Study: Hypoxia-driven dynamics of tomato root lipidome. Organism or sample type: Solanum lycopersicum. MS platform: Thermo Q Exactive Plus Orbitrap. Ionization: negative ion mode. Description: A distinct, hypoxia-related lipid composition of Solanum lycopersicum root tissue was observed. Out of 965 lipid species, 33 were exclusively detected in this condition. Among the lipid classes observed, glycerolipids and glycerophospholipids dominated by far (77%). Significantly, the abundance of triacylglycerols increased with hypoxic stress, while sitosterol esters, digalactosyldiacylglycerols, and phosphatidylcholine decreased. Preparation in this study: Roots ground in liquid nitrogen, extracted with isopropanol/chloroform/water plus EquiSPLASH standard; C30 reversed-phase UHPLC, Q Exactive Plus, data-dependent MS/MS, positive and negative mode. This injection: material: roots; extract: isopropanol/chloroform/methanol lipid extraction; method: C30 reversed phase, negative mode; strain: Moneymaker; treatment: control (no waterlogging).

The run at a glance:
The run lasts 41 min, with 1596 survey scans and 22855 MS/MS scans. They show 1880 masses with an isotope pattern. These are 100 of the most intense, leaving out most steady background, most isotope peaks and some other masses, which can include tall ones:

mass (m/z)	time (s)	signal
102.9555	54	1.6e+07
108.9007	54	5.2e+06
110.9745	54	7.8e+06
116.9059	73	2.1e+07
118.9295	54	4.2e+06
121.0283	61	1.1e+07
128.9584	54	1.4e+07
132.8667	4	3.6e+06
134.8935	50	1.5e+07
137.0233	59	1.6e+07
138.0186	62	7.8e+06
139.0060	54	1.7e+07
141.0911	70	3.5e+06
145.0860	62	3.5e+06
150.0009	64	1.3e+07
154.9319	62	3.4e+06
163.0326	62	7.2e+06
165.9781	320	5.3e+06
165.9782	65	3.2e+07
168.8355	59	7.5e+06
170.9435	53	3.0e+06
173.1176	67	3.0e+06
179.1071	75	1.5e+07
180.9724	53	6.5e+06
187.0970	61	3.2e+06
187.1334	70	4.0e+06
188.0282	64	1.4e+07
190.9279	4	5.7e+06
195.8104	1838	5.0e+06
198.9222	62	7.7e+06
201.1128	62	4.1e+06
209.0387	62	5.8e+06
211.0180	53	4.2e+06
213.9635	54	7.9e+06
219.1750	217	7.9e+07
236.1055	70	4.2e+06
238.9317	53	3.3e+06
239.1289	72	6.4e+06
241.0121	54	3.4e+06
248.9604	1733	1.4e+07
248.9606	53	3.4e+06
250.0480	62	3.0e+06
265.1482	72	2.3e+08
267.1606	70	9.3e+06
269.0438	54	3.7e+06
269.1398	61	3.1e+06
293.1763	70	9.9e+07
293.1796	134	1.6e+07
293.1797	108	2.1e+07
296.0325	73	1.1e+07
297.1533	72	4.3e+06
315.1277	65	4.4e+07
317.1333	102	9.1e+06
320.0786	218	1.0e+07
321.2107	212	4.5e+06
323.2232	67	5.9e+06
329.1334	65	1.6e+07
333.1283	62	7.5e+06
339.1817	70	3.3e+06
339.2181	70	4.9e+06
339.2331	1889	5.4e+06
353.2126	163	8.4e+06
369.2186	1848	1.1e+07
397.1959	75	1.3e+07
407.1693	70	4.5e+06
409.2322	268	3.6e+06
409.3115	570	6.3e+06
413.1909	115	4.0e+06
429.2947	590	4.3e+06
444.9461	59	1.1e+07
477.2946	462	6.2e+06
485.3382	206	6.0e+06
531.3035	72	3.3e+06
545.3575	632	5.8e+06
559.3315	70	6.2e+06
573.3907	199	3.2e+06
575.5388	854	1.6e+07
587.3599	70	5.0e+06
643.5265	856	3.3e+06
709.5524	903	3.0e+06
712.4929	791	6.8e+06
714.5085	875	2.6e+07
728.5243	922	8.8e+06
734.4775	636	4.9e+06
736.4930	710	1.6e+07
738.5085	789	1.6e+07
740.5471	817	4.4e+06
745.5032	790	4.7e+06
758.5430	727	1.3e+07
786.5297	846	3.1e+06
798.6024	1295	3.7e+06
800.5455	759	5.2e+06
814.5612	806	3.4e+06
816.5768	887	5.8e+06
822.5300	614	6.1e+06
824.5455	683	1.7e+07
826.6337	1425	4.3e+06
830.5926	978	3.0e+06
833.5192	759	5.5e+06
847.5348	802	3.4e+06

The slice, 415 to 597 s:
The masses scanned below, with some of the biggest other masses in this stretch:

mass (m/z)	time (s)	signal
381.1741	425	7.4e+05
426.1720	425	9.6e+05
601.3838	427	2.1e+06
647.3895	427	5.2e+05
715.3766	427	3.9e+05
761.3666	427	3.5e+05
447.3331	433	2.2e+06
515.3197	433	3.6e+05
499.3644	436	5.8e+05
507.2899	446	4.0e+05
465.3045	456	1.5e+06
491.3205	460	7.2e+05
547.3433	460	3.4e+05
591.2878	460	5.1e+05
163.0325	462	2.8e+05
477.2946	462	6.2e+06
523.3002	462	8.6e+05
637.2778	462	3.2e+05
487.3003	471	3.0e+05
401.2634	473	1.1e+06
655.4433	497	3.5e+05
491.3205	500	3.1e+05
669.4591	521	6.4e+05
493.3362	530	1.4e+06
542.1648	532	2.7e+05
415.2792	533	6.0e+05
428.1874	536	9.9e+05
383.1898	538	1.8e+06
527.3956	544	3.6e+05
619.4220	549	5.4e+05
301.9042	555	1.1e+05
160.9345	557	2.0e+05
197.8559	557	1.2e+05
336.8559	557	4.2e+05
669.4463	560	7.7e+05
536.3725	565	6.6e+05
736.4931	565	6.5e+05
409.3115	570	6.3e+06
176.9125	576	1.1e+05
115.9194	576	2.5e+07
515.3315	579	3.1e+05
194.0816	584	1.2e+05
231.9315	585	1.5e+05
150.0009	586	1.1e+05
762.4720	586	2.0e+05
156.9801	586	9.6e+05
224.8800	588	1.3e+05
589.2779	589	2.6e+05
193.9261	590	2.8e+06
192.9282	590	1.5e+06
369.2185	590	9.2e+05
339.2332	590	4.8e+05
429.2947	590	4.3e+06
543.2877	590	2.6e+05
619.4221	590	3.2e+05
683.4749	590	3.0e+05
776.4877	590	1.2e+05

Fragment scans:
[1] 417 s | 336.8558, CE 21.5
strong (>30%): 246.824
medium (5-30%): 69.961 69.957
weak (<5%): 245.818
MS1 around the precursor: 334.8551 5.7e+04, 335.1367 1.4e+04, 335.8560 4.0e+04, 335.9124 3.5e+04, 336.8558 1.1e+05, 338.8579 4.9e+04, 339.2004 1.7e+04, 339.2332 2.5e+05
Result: Reads as inorganic or metal-containing ion. A better scan would help confirm this. (p = 0.78)

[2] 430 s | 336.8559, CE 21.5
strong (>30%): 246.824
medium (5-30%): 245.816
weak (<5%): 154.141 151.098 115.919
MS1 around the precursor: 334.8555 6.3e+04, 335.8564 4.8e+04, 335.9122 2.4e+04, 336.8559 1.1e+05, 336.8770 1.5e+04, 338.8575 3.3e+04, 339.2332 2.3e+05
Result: Reads as inorganic or metal-containing ion. A better scan would help confirm this. (p = 0.78)

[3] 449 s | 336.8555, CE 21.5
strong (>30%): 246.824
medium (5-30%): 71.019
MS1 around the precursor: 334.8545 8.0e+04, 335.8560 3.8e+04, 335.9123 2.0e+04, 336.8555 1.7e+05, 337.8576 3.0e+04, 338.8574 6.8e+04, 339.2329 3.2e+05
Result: Reads as inorganic or metal-containing ion. A better scan would help confirm this. (p = 0.78)

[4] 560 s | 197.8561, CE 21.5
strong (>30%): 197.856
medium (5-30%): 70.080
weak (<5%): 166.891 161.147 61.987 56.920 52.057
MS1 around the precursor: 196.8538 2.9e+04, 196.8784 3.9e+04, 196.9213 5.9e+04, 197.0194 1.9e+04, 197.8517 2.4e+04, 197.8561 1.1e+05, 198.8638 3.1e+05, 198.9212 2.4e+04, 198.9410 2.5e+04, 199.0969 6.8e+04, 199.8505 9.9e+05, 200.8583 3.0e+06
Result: Reads as inorganic or metal-containing ion. A better scan would help confirm this. (p = 0.78)

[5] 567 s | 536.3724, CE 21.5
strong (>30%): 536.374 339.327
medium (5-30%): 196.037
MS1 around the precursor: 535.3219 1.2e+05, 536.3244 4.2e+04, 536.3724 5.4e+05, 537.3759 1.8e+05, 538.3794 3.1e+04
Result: lysophosphatidylethanolamine; LPE 22:0; C27H56NO7P; [M-H]-.
Peak assignments: 196.037: C5H11NO5P- | 339.327: C22H43O2- (loss of C5H12NO5P) | 536.374: C27H55NO7P- precursor

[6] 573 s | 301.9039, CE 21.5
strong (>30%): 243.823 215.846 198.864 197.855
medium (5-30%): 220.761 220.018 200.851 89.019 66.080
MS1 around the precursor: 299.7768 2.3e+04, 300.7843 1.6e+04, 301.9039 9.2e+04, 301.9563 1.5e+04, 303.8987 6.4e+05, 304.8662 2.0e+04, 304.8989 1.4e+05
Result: Reads as inorganic or metal-containing ion. (p = 0.80)

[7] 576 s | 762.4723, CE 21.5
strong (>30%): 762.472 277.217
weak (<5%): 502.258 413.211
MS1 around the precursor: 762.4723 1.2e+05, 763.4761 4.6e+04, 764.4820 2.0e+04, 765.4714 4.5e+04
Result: A weak lead: PS O-36:7, C42H70NO9P, [M-H]-. (p = 0.56).
Peak assignments: 277.217: C18H29O2- | 413.211: C21H34O6P- | 502.258: C24H41NO8P- | 762.472: C42H69NO9P- precursor

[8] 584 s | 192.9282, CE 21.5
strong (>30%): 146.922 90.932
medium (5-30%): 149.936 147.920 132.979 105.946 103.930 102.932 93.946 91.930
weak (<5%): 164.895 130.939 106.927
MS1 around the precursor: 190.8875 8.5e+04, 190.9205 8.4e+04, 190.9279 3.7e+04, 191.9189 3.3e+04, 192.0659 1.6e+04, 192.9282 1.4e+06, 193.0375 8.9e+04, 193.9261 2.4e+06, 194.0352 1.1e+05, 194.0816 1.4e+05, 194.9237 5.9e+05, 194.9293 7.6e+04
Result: Reads as inorganic or metal-containing ion. (p = 0.80)

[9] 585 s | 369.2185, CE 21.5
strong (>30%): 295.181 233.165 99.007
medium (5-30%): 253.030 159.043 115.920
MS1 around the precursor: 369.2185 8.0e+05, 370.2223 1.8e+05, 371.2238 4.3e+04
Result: Ion formula probably C22H29N2O3-. A better scan would help confirm this.

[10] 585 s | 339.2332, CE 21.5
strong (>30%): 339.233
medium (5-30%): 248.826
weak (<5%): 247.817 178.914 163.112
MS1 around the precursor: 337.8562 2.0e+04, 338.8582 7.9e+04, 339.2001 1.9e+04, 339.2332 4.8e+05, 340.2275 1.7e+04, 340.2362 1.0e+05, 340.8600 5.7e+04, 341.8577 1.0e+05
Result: Ion formula C23H31O2-; adduct and structure open.

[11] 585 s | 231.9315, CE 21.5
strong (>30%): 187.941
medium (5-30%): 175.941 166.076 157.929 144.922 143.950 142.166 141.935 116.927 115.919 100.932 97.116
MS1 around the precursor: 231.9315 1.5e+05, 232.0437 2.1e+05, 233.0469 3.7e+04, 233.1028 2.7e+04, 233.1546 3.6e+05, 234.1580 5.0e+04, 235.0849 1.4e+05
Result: Reads as inorganic or metal-containing ion. (p = 0.80) The spectrum may be mixed.

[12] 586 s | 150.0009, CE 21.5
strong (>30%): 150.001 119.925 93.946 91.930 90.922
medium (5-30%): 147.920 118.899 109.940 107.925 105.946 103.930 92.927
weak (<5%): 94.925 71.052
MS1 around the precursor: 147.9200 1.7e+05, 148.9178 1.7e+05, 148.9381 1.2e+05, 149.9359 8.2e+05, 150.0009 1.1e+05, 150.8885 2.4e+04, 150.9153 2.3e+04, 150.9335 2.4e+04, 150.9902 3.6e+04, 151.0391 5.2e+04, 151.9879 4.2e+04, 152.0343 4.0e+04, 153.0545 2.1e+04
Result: Reads as inorganic or metal-containing ion. (p = 0.80) The spectrum may be mixed.

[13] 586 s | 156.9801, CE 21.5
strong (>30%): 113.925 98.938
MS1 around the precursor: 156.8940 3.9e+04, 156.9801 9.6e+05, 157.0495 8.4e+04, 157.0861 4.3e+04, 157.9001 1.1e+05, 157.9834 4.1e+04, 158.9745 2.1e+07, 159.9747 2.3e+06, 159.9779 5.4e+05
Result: Reads as inorganic or metal-containing ion. (p = 0.80)

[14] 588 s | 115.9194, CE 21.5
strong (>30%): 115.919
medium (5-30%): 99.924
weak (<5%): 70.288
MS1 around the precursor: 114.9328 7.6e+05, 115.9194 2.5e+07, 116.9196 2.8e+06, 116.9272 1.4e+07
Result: Reads as inorganic or metal-containing ion. A better scan would help confirm this. (p = 0.78)

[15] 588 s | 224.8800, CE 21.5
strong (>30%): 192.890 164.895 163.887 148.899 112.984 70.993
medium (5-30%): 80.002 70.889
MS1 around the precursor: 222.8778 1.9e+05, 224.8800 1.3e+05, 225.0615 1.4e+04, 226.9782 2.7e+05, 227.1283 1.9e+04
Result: Reads as inorganic or metal-containing ion. (p = 0.80)

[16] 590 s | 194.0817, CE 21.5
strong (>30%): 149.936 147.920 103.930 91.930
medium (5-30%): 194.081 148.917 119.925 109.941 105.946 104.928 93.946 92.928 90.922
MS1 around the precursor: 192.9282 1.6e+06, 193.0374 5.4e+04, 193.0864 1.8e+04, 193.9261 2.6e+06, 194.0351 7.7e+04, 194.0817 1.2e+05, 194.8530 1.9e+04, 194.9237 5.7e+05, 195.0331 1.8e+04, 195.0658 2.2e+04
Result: Reads as inorganic or metal-containing ion. (p = 0.80) The spectrum may be mixed.

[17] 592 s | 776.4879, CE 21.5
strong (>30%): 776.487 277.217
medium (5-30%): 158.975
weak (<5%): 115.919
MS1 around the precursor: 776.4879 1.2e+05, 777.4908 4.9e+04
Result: Probably PE 38:7;O, C43H72NO9P, as [M-H]-. (p = 0.72).
Peak assignments: 277.217: C18H29O2- | 776.487: C43H71NO9P- precursor

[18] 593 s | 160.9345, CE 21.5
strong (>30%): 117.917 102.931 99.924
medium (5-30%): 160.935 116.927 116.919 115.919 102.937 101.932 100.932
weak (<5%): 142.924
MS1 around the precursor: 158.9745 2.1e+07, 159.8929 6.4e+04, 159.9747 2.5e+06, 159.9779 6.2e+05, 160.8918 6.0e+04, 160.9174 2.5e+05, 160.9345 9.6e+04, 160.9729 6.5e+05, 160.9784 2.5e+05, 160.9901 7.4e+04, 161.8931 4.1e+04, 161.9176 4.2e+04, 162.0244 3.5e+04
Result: Reads as inorganic or metal-containing ion. (p = 0.80) The spectrum may be mixed.

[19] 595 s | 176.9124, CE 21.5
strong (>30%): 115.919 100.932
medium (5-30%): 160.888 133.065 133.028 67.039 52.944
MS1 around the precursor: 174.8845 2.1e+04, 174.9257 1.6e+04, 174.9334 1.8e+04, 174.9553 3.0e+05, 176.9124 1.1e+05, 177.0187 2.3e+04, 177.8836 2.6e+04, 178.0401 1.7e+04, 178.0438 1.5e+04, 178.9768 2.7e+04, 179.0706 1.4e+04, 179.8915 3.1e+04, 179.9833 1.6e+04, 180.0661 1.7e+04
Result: Reads as inorganic or metal-containing ion. (p = 0.80)

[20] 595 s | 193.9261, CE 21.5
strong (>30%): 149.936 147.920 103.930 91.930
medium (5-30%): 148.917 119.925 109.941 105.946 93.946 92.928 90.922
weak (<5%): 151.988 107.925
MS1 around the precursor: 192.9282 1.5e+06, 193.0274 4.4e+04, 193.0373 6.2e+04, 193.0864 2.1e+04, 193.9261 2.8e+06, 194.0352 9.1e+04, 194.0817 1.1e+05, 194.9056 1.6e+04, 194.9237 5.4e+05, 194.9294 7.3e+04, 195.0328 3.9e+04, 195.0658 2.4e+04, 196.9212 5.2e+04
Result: Reads as inorganic or metal-containing ion. (p = 0.80)

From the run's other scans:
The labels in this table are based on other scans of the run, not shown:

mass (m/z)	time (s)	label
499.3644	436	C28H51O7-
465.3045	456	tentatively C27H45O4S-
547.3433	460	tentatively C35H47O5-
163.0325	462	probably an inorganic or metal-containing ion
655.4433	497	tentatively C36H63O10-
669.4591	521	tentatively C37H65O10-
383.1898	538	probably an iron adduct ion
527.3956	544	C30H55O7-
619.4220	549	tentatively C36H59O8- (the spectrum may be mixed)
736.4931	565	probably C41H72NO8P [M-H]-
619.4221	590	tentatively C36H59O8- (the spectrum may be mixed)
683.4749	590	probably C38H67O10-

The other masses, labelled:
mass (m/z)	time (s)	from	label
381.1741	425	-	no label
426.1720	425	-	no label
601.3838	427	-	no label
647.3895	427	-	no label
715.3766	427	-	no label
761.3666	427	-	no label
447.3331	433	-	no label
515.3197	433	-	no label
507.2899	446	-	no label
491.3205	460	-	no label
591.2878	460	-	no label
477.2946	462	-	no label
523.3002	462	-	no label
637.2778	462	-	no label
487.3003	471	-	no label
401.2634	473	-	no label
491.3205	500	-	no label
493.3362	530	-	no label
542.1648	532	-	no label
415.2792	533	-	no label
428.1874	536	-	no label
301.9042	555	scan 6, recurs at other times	probably an inorganic or metal-containing ion (perhaps background, or a peak's tail)
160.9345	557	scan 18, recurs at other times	probably an inorganic or metal-containing ion (perhaps background, or a peak's tail)
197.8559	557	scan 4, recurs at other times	probably an inorganic or metal-containing ion (perhaps background, or a peak's tail)
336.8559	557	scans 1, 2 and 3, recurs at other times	probably an inorganic or metal-containing ion (perhaps background, or a peak's tail)
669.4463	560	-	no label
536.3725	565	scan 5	LPE 22:0, C27H56NO7P [M-H]-
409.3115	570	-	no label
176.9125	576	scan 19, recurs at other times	probably an inorganic or metal-containing ion (perhaps background, or a peak's tail)
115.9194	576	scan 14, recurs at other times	probably an inorganic or metal-containing ion (perhaps background, or a peak's tail)
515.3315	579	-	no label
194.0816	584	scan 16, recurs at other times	probably an inorganic or metal-containing ion (perhaps background, or a peak's tail)
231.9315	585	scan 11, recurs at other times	probably an inorganic or metal-containing ion (perhaps background, or a peak's tail)
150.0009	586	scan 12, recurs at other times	probably an inorganic or metal-containing ion (perhaps background, or a peak's tail)
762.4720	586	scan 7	tentatively PS O-36:7, C42H70NO9P [M-H]-
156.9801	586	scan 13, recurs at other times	probably an inorganic or metal-containing ion (perhaps background, or a peak's tail)
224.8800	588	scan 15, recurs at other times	probably an inorganic or metal-containing ion (perhaps background, or a peak's tail)
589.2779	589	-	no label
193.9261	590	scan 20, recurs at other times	probably an inorganic or metal-containing ion (perhaps background, or a peak's tail)
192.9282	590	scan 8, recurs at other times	probably an inorganic or metal-containing ion (perhaps background, or a peak's tail)
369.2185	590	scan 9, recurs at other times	tentatively C22H29N2O3- (perhaps background, or a peak's tail)
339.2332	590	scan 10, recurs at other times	probably C23H31O2- (perhaps background, or a peak's tail)
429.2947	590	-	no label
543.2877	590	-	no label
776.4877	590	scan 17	likely PE 38:7;O, C43H72NO9P [M-H]-